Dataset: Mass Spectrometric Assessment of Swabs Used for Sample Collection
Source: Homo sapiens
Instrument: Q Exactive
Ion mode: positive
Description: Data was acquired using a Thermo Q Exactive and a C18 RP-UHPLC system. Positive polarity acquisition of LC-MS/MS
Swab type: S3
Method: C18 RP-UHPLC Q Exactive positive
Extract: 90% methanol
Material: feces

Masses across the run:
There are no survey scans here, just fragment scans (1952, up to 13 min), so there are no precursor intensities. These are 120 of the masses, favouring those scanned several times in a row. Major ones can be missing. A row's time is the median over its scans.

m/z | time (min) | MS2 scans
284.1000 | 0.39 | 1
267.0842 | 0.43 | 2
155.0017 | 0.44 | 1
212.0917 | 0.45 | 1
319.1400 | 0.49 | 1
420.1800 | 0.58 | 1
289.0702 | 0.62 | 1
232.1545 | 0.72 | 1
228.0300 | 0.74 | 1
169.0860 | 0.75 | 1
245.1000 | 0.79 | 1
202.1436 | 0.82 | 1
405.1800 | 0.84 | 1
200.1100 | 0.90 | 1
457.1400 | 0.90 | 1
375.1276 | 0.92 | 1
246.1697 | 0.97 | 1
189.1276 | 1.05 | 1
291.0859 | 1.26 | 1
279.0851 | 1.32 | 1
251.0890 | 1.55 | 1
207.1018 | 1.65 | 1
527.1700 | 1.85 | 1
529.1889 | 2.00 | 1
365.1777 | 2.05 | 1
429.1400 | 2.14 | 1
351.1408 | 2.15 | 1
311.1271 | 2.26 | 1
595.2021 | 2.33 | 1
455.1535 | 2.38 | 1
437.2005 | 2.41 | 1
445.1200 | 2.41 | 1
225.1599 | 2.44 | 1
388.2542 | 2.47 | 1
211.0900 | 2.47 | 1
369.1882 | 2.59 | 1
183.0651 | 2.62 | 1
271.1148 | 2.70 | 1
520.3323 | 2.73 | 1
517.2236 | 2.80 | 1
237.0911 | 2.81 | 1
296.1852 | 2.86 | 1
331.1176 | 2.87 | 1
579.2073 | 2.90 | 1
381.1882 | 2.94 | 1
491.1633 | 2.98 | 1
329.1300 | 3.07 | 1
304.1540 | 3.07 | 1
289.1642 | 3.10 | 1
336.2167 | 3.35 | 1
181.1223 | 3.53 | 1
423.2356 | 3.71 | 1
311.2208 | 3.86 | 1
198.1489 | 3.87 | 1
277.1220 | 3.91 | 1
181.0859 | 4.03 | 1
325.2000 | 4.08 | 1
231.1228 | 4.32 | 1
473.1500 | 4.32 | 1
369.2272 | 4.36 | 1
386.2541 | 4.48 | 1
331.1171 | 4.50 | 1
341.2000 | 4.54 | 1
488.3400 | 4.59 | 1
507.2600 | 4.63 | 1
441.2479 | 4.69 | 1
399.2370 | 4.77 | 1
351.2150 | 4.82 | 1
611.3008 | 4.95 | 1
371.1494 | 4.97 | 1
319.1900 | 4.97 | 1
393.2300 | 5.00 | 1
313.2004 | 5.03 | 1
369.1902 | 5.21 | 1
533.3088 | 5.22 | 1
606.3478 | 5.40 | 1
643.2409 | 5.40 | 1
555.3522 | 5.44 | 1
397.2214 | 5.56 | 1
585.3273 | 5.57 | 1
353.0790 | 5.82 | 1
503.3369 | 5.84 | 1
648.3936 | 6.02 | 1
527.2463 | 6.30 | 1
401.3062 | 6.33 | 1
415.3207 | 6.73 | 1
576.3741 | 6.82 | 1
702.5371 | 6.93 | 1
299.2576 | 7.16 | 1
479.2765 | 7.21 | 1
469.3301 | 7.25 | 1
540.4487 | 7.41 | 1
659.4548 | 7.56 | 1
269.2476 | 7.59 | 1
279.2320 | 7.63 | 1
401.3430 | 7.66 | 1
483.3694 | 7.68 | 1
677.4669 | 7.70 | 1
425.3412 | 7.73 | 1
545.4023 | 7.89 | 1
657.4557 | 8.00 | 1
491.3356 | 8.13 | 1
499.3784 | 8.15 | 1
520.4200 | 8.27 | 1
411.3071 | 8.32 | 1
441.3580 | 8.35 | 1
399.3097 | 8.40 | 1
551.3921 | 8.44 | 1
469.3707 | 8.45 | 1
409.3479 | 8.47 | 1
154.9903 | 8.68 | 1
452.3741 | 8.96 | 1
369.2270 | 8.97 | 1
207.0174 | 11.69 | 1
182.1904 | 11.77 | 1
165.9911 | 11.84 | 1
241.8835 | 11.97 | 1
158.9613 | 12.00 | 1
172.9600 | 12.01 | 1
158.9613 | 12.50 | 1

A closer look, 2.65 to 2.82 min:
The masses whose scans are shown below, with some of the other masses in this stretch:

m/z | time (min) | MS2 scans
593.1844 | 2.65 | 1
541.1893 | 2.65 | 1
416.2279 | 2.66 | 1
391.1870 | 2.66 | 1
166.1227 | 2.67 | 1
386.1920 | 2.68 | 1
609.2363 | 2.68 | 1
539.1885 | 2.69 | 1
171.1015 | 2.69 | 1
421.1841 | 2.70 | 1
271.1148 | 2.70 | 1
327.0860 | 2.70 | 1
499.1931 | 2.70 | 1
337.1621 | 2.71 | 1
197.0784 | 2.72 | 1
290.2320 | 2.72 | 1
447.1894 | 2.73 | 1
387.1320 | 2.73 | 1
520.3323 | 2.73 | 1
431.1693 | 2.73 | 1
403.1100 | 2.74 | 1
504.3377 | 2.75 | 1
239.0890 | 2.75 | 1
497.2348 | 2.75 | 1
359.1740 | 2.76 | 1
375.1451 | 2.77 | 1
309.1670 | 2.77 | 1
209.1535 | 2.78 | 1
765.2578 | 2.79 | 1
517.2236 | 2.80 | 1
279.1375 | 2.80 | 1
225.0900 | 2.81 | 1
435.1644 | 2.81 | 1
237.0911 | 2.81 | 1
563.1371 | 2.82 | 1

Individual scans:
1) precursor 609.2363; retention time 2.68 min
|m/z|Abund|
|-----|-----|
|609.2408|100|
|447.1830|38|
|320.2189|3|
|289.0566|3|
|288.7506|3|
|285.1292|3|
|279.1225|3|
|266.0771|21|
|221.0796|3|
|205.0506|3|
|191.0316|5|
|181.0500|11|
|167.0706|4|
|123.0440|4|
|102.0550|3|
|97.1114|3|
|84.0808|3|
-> Losses from the precursor: C6H10O5 to 447.1830. Small ions: 123.0440 C7H7O2+, 102.0550 C4H8NO2+, 84.0808 C5H10N+. No formula scored well. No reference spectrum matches.

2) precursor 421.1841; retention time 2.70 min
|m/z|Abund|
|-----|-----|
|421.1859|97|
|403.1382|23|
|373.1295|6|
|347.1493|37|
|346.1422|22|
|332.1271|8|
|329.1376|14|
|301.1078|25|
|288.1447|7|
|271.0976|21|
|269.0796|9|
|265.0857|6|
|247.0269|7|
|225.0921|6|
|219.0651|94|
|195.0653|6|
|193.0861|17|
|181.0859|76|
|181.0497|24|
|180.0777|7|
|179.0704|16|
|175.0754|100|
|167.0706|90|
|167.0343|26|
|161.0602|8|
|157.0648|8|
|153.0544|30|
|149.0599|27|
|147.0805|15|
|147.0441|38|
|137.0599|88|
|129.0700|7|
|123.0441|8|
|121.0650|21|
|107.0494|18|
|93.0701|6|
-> Ion C22H29O8+, likely [M+H]+ of C22H28O8; structure open.
Annotated peaks:
- 93.0701 C7H9+
- 107.0494 C7H7O+
- 121.0650 C8H9O+
- 123.0441 C7H7O2+
- 129.0700 C10H9+
- 137.0599 C8H9O2+
- 147.0441 C9H7O2+
- 147.0805 C10H11O+
- 149.0599 C9H9O2+
- 153.0544 C8H9O3+
- 157.0648 C11H9O+
- 161.0602 C10H9O2+
- 167.0343 C8H7O4+
- 167.0706 C9H11O3+
- 175.0754 C11H11O2+
- 179.0704 C10H11O3+
- 181.0497 C9H9O4+
- 181.0859 C10H13O3+
- 193.0861 C11H13O3+
- 195.0653 C10H11O4+
- 219.0651 C12H11O4+
- 225.0921 C15H13O2+
- 271.0976 C16H15O4+
- 301.1078 C17H17O5+
- 329.1376 C19H21O5+
- 346.1422 C19H22O6+•
- 347.1493 C19H23O6+
- 373.1295 C20H21O7+
- 421.1859 precursor

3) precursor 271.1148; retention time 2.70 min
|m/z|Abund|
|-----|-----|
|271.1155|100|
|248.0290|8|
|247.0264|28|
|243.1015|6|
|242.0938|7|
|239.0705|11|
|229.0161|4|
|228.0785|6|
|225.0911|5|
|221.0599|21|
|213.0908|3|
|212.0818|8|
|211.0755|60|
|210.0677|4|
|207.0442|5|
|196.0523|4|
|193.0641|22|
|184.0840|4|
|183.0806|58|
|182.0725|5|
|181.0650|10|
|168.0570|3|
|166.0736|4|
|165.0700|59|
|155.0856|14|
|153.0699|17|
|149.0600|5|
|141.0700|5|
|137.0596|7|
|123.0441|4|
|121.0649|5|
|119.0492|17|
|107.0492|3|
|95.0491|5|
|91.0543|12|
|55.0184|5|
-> Reads as calcium adduct ion (CaC11H23N2OS+).

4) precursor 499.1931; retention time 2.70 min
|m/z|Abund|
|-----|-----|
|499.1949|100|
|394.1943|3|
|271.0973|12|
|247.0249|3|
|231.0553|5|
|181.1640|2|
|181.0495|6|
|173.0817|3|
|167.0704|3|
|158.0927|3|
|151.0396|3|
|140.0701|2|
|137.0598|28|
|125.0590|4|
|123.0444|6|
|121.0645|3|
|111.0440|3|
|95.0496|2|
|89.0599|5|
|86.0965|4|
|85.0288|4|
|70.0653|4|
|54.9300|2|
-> Small ions: 158.0927 C6H12N3O2+, 123.0444 C7H7O2+, 111.0440 C6H7O2+, 95.0496 C6H7O+, 89.0599 C4H9O2+, 86.0965 C5H12N+, 85.0288 C4H5O2+, 70.0653 C4H8N+. Often a marker: 89.0599 (polyethylene glycol unit), 70.0653 (proline immonium); isomers are possible. Formula candidates: C23H27N6O7+ 0.14; C22H31N2O11+ 0.12. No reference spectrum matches.

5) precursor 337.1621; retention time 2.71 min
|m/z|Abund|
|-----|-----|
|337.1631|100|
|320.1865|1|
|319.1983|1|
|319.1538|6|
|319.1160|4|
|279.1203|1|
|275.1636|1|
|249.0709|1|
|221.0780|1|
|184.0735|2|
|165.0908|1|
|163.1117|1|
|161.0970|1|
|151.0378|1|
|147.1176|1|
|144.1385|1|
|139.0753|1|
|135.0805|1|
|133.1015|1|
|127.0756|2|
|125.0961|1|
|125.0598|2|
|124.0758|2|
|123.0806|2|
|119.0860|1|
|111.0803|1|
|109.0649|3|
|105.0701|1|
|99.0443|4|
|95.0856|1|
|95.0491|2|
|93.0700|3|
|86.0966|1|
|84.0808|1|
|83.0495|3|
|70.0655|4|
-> Small ions: 163.1117 C11H15O+, 147.1176 C11H15+, 144.1385 C8H18NO+, 135.0805 C9H11O+, 127.0756 C7H11O2+, 125.0598 C7H9O2+, 124.0758 C7H10NO+, 123.0806 C8H11O+, 119.0860 C9H11+, 111.0803 C7H11O+, 109.0649 C7H9O+, 105.0701 C8H9+, 99.0443 C5H7O2+, 95.0856 C7H11+, 95.0491 C6H7O+, 93.0700 C7H9+, 86.0966 C5H12N+, 84.0808 C5H10N+, 83.0495 C5H7O+, 70.0655 C4H8N+. Often a marker: 84.0808 (lysine or pipecolate immonium), 70.0655 (proline immonium); isomers are possible. No formula scored well. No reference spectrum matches.

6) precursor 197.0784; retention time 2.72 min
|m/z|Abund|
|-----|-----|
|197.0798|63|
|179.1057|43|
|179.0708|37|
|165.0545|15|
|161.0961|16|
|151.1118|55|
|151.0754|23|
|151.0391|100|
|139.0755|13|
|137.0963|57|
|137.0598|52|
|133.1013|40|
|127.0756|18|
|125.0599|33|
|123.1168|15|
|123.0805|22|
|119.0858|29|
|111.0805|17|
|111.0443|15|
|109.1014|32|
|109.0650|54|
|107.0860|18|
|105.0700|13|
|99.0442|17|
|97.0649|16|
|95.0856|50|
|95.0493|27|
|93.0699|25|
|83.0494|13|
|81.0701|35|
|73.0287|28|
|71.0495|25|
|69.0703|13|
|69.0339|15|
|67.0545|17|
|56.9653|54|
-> Best ion formula, uncertain: C8H14NaO4+.
Annotated peaks:
- 67.0545 C5H7+
- 69.0339 C4H5O+
- 69.0703 C5H9+
- 71.0495 C4H7O+
- 73.0287 C3H5O2+
- 81.0701 C6H9+
- 83.0494 C5H7O+
- 93.0699 C7H9+
- 95.0493 C6H7O+
- 95.0856 C7H11+
- 97.0649 C6H9O+
- 99.0442 C5H7O2+
- 105.0700 C8H9+
- 109.0650 C7H9O+
- 111.0443 C6H7O2+
- 111.0805 C7H11O+
- 123.0805 C8H11O+
- 125.0599 C7H9O2+
- 127.0756 C7H11O2+
- 137.0598 C8H9O2+
- 139.0755 C8H11O2+
- 197.0798 precursor
Possible structures for C8H14O4 [M+Na]+ (probability):
- Suberic acid, O=C(O)CCCCCCC(=O)O: 13%
- something else: 87%

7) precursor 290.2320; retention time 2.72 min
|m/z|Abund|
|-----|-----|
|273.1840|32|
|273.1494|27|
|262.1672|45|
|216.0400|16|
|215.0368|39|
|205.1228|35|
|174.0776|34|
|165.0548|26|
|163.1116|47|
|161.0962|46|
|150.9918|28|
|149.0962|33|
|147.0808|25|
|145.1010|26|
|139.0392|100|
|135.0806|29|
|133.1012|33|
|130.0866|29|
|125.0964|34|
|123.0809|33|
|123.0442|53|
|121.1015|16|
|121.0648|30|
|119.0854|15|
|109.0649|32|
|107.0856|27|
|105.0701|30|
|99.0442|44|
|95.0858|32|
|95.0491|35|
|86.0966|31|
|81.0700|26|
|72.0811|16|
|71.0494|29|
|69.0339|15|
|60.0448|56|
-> Small ions: 130.0866 C6H12NO2+, 86.0966 C5H12N+, 81.0700 C6H9+, 72.0811 C4H10N+, 71.0494 C4H7O+, 69.0339 C4H5O+, 60.0448 C2H6NO+. Often a marker: 86.0966 (leucine or isoleucine immonium); isomers are possible. No formula scored well. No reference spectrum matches.

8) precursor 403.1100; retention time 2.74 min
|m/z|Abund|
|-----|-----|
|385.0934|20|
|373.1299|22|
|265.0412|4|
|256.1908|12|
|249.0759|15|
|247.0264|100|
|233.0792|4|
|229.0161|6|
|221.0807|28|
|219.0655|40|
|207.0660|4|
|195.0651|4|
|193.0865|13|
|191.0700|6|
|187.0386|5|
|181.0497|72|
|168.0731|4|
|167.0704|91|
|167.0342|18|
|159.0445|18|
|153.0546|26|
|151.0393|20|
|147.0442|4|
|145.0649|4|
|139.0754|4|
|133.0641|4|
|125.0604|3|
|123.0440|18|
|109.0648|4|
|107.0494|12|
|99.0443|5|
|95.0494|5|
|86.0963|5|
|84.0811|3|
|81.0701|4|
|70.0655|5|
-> Small ions: 153.0546 C8H9O3+, 123.0440 C7H7O2+, 107.0494 C7H7O+. No formula scored well. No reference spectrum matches.

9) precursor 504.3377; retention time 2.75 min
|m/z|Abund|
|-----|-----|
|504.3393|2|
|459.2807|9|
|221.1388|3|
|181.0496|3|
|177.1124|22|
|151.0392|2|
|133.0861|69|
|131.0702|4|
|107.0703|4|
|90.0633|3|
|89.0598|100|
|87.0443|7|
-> Tentatively CCOCCOCCOCCOCCOCCOCCOCCOCCOCCOCCO (C22H46O11, [M+NH4]+). Class: Organooxygen compounds.
Annotated peaks:
- 87.0443 C4H7O2+
- 89.0598 C4H9O2+
- 131.0702 C6H11O3+
- 177.1124 C8H17O4+
- 459.2807 C20H43O11+
- 504.3393 precursor
Possible structures for C22H46O11 [M+NH4]+ (probability):
- CCOCCOCCOCCOCCOCCOCCOCCOCCOCCOCCO: 64%
- OCCOCCOCCOCCOCCCCOCCOCCOCCOCCOCCO: 3%
- something else: 33%

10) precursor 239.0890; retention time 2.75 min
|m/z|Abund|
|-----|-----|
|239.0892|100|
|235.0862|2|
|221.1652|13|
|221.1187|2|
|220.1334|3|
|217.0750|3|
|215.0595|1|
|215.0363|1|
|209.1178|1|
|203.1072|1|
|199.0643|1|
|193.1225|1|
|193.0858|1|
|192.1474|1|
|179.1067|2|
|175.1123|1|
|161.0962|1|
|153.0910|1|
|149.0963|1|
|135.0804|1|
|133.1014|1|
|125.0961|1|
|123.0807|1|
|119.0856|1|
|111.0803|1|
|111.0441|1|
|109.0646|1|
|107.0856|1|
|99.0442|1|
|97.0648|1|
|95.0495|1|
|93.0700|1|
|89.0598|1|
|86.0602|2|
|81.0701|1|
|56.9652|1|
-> Ion formula C10H16NaO5+; adduct and structure open. This ion alone may not settle the call.

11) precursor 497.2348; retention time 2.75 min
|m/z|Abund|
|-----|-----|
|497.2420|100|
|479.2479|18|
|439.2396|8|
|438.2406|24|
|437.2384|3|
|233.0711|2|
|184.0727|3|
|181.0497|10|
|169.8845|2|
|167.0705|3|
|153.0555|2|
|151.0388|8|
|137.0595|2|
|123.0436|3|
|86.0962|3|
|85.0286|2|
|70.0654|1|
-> Small ions: 86.0962 C5H12N+, 85.0286 C4H5O2+, 70.0654 C4H8N+. No formula scored well. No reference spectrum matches.

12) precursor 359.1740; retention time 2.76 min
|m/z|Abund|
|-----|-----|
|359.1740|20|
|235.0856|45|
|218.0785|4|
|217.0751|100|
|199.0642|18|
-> Reads as metal adduct ion.

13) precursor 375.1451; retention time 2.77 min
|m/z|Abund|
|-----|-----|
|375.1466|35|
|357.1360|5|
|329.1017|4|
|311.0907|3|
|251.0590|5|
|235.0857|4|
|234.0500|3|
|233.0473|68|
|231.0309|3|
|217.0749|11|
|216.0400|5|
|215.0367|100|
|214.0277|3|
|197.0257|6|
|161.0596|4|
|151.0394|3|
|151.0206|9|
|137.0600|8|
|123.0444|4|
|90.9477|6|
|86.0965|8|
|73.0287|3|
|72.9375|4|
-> Small ions: 137.0600 C8H9O2+, 86.0965 C5H12N+. No formula scored well. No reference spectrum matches.

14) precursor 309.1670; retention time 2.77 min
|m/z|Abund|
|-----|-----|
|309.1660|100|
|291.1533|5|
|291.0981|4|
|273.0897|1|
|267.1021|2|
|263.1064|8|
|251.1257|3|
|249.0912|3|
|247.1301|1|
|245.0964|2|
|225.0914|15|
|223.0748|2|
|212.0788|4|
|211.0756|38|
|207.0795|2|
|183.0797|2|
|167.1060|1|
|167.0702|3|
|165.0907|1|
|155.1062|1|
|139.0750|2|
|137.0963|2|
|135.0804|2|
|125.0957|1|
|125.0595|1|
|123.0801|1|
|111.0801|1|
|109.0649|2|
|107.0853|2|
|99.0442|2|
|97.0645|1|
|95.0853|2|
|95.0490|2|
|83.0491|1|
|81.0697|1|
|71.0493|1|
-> Best ion formula, uncertain: C15H26NaO5+. This spectrum alone may not be enough to confirm it.

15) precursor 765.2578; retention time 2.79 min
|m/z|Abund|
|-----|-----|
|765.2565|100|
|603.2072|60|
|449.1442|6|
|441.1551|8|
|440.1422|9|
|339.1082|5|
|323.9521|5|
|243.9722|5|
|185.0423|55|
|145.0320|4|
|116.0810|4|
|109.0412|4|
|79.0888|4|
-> Likely Eleutheroside E, COc1cc(C2OCC3C(c4cc(OC)c(OC5OC(CO)C(O)C(O)C5O)c(OC)c4)OCC23)cc(OC)c1OC1OC(CO)C(O)C(O)C1O or a close isomer (C34H46O18, [M+Na]+).
Annotated peaks:
- 185.0423 C6H10NaO5+
- 339.1082 C16H19O8+
- 441.1551 C24H25O8+
- 765.2565 precursor

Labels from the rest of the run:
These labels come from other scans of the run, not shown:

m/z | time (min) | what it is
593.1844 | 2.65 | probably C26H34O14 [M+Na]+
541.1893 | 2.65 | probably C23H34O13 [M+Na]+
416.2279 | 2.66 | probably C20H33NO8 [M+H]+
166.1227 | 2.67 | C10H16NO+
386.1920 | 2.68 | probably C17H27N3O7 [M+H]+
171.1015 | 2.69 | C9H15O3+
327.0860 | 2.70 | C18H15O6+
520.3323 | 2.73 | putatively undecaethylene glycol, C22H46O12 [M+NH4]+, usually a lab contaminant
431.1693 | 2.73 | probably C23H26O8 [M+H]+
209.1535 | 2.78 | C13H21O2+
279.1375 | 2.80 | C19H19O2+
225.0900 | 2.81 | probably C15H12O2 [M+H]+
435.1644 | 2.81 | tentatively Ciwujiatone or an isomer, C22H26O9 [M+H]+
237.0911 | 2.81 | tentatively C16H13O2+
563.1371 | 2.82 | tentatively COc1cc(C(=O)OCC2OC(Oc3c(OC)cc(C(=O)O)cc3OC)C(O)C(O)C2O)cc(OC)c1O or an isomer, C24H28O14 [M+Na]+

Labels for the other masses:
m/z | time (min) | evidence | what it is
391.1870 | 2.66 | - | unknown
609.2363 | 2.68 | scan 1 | unknown
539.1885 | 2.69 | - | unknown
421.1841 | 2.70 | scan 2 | probably C22H28O8 [M+H]+
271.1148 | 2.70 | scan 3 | probably a calcium adduct ion
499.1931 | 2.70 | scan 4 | unknown
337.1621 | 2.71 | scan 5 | unknown
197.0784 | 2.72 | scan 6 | tentatively C8H14NaO4+
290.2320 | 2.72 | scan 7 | unknown
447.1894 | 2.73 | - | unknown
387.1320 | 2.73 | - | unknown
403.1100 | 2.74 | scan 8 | unknown
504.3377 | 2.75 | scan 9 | tentatively CCOCCOCCOCCOCCOCCOCCOCCOCCOCCOCCO, C22H46O11 [M+NH4]+, usually a lab contaminant
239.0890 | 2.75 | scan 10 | probably C10H16NaO5+
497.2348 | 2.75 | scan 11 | unknown
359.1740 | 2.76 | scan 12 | probably a metal adduct ion
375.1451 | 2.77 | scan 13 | unknown
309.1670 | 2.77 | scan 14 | tentatively C15H26NaO5+
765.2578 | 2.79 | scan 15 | likely Eleutheroside E or an isomer, C34H46O18 [M+Na]+
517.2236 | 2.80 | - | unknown